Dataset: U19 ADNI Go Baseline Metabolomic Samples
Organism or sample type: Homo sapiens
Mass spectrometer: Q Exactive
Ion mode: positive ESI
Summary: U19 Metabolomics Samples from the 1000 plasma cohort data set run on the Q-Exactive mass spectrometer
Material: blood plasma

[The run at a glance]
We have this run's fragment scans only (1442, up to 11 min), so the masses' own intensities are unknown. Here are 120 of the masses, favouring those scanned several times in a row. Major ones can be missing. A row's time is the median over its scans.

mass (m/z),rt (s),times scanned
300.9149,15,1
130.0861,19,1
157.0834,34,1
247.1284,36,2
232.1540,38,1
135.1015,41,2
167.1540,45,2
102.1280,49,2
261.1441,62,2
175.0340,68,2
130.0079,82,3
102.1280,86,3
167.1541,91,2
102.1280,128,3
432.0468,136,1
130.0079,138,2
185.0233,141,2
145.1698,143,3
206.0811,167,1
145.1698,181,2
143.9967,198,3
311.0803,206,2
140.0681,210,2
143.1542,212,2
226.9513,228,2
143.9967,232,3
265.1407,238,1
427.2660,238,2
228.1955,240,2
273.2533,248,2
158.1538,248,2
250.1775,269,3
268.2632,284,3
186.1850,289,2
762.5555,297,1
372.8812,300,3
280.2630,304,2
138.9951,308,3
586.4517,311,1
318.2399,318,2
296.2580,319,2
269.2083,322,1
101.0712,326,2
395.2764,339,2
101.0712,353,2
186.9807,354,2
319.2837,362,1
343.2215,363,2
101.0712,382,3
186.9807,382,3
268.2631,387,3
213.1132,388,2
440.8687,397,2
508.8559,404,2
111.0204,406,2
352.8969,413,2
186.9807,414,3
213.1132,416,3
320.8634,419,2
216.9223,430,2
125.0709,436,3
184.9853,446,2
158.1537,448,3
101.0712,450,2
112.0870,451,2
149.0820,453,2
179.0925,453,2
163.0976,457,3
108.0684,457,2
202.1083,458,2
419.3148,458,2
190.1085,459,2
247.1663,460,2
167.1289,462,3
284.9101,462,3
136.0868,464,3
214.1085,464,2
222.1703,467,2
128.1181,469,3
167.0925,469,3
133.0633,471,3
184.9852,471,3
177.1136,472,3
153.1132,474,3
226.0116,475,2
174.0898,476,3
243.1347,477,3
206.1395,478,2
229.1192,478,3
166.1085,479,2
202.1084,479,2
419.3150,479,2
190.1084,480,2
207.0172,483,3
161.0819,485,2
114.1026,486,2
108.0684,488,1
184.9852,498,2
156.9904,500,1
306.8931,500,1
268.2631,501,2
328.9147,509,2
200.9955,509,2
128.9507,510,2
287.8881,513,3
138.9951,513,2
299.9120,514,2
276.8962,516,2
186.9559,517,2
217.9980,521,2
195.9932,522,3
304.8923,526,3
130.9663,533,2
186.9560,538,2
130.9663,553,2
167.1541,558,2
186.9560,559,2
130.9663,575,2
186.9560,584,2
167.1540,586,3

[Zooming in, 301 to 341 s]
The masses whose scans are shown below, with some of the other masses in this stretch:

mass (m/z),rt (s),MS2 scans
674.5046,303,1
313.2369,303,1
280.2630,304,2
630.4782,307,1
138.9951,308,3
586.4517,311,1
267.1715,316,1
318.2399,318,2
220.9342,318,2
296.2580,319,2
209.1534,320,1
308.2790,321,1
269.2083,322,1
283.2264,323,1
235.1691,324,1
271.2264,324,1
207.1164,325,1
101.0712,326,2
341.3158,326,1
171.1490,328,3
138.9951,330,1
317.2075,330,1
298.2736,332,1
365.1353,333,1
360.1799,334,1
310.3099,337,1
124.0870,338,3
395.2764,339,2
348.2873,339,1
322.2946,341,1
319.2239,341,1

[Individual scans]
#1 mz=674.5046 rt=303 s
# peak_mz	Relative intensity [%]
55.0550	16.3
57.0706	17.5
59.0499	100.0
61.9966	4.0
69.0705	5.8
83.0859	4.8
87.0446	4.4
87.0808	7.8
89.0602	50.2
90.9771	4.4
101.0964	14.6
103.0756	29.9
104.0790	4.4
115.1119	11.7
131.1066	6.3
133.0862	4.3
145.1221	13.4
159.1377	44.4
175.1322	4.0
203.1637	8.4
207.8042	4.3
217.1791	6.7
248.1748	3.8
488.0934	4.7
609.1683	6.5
Likely formula C33H68O12 ([M+NH4]+, ion C33H72NO12+).
Peak assignments:
55.0550 C4H7+
57.0706 C4H9+
59.0499 C3H7O+
69.0705 C5H9+
83.0859 C6H11+
87.0446 C4H7O2+
87.0808 C5H11O+
89.0602 C4H9O2+
101.0964 C6H13O+
103.0756 C5H11O2+
115.1119 C7H15O+
131.1066 C7H15O2+
133.0862 C6H13O3+
145.1221 C8H17O2+
159.1377 C9H19O2+
175.1322 C9H19O3+
203.1637 C11H23O3+
217.1791 C12H25O3+

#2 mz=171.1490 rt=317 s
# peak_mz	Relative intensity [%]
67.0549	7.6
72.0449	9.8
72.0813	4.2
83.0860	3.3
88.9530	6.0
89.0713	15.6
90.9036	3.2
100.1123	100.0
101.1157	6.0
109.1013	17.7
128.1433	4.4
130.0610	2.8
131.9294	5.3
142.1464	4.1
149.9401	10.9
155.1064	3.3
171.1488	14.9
Likely formula C9H18N2O ([M+H]+, ion C9H19N2O+).
Structure candidates for C9H18N2O [M+H]+, most likely first:
2-amino-N-cyclohexylpropanamide, CC(N)C(=O)NC1CCCCC1, p=0.21
other, p=0.79
Peak assignments:
67.0549 C5H7+
72.0449 C3H6NO+ (C6H13N lost)
72.0813 C4H10N+ (C5H9NO lost)
89.0713 C3H9N2O+ (C6H10 lost)
100.1123 C6H14N+ (C3H5NO lost)
109.1013 C8H13+ (CH6N2O lost)
128.1433 C8H18N+ (HNCO lost)
171.1488 precursor

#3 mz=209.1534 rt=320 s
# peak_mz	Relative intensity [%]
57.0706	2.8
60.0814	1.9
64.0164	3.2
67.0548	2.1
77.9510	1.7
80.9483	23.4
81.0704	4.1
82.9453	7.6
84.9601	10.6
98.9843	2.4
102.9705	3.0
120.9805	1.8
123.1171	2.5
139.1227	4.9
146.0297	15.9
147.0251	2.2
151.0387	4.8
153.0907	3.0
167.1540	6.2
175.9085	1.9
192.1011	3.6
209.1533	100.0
Ion formula probably C13H21O2+. A better scan would help confirm this.

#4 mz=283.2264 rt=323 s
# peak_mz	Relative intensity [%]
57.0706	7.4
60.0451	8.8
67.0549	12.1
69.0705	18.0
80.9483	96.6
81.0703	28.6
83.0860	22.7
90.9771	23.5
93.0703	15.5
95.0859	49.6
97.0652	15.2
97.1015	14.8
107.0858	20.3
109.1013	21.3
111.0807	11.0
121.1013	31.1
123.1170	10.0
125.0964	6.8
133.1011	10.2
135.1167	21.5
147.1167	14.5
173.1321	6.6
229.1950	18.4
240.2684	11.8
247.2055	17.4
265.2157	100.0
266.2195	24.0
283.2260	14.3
The ion is C17H31O3+.
Peak assignments:
57.0706 C4H9+
67.0549 C5H7+
69.0705 C5H9+
81.0703 C6H9+
83.0860 C6H11+
93.0703 C7H9+
95.0859 C7H11+
97.0652 C6H9O+
97.1015 C7H13+
107.0858 C8H11+
109.1013 C8H13+
111.0807 C7H11O+
121.1013 C9H13+
123.1170 C9H15+
125.0964 C8H13O+
133.1011 C10H13+
135.1167 C10H15+
147.1167 C11H15+
229.1950 C17H25+ (3 H2O lost)
247.2055 C17H27O+ (2 H2O lost)
265.2157 C17H29O2+ (H2O lost)
283.2260 precursor

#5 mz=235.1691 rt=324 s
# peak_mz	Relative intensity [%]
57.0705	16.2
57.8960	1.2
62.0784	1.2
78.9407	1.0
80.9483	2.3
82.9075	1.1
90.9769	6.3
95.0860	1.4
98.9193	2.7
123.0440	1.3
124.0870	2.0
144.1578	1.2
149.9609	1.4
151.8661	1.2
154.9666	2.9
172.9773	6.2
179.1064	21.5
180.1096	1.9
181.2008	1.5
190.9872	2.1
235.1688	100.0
Likely 3,5-Ditert-butyl-4-hydroxybenzaldehyde, CC(C)(C)c1cc(C=O)cc(C(C)(C)C)c1O (C15H22O2, [M+H]+).
Structure candidates for C15H22O2 [M+H]+, most likely first:
3,5-Ditert-butyl-4-hydroxybenzaldehyde, CC(C)(C)c1cc(C=O)cc(C(C)(C)C)c1O, p=0.85
3,5-Di-tert-butylsalicylaldehyde, CC(C)(C)c1cc(C=O)c(O)c(C(C)(C)C)c1, p=0.08
other, p=0.07
Peak assignments:
57.0705 C4H9+ from *C(C)(C)C
95.0860 C7H11+
123.0440 C7H7O2+
179.1064 C11H15O2+ from *c1cc(C=O)cc(C(C)(C)C)c1O
235.1688 precursor

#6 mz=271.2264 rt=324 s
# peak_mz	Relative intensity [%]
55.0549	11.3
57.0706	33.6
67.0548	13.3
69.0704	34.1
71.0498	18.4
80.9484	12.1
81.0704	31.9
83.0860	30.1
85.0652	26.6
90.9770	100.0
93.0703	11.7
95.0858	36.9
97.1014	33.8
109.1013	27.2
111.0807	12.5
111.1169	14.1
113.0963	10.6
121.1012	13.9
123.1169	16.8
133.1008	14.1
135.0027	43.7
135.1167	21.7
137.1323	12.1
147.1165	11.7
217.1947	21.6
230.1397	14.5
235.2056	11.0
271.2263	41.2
Ion formula probably C16H31O3+. A better scan would help confirm this.
Peak assignments:
55.0549 C4H7+
57.0706 C4H9+
67.0548 C5H7+
69.0704 C5H9+
71.0498 C4H7O+
81.0704 C6H9+
83.0860 C6H11+
85.0652 C5H9O+
93.0703 C7H9+
95.0858 C7H11+
97.1014 C7H13+
109.1013 C8H13+
111.0807 C7H11O+
111.1169 C8H15+
113.0963 C7H13O+
121.1012 C9H13+
123.1169 C9H15+
133.1008 C10H13+
135.1167 C10H15+
137.1323 C10H17+
147.1165 C11H15+
217.1947 C16H25+ (3 H2O lost)
235.2056 C16H27O+ (2 H2O lost)
271.2263 precursor

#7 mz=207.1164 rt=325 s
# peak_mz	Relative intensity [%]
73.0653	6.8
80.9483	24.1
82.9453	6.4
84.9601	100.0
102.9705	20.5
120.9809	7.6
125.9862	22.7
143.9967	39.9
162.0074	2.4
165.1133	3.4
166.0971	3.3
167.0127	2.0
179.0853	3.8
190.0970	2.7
The ion is C16H15+. A better scan would help confirm this. Some main peaks are unassigned, so the spectrum may be mixed.

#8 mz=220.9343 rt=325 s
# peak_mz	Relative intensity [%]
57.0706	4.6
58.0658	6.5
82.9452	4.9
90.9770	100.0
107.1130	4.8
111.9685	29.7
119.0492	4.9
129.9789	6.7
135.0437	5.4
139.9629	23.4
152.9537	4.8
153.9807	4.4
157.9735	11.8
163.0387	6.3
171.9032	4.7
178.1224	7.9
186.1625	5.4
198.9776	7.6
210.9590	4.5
Reads as inorganic or metal-containing ion.

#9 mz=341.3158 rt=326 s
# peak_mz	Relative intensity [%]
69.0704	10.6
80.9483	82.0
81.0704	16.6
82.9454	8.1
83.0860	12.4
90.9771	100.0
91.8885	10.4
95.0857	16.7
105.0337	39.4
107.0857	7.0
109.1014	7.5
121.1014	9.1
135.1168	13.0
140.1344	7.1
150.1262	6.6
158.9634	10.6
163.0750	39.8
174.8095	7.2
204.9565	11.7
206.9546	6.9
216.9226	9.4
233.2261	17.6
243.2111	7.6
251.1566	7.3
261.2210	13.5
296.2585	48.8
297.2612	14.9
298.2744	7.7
Ion formula probably C20H41N2O2+. This ion alone may not settle the call. Some main peaks are unassigned, so the spectrum may be mixed.

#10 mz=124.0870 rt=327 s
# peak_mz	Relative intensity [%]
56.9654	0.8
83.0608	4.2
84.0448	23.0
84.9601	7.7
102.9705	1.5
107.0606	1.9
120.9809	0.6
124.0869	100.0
Ion formula probably C6H10N3+.

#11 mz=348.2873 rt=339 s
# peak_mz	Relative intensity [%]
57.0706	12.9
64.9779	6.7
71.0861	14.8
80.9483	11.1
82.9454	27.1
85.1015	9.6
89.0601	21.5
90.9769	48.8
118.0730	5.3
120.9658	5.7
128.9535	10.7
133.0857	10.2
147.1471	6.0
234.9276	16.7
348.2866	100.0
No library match. No confident formula. Low-mass fragments fit 133.0857 C6H13O3+, 89.0601 C4H9O2+, 85.1015 C6H13+. Commonly read as 133.0857 (polyethylene glycol unit), 89.0601 (polyethylene glycol unit), though other structures fit.

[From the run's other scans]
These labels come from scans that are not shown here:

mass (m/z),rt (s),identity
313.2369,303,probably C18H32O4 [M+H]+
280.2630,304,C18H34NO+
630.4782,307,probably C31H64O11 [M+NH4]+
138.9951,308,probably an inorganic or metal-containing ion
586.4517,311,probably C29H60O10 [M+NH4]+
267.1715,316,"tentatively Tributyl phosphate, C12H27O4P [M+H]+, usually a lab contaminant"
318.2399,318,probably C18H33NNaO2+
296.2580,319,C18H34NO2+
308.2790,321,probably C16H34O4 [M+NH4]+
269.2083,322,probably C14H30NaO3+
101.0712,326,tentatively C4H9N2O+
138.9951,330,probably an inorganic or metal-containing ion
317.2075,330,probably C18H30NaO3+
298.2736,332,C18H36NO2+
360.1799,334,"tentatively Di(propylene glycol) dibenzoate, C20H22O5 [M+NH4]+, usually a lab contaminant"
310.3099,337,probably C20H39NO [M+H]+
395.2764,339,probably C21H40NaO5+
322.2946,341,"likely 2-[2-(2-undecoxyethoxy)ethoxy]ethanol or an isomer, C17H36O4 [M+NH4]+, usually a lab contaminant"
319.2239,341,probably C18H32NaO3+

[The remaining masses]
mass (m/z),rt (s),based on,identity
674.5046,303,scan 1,probably C33H68O12 [M+NH4]+
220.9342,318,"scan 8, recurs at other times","probably an inorganic or metal-containing ion (perhaps background, or a peak's tail)"
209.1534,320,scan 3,tentatively C13H21O2+
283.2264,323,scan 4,C17H31O3+
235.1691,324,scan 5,"likely 3,5-Ditert-butyl-4-hydroxybenzaldehyde, C15H22O2 [M+H]+, usually a lab contaminant"
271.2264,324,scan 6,tentatively C16H31O3+
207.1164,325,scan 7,probably C16H15+ (the spectrum may be mixed)
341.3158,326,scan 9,tentatively C20H41N2O2+ (the spectrum may be mixed)
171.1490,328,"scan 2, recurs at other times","probably C9H18N2O [M+H]+ (perhaps background, or a peak's tail)"
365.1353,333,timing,"probably [M+Na]+ of the molecule that gives 360.1799 (tentatively Di(propylene glycol) dibenzoate), usually a lab contaminant"
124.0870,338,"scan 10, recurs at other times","tentatively C6H10N3+ (perhaps background, or a peak's tail)"
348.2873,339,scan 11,unlabelled

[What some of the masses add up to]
- At 334 s, 2 masses probably come from one molecule, tentatively Di(propylene glycol) dibenzoate (C20H22O5), usually a lab contaminant: 360.1799 [M+NH4]+ and 365.1353 [M+Na]+.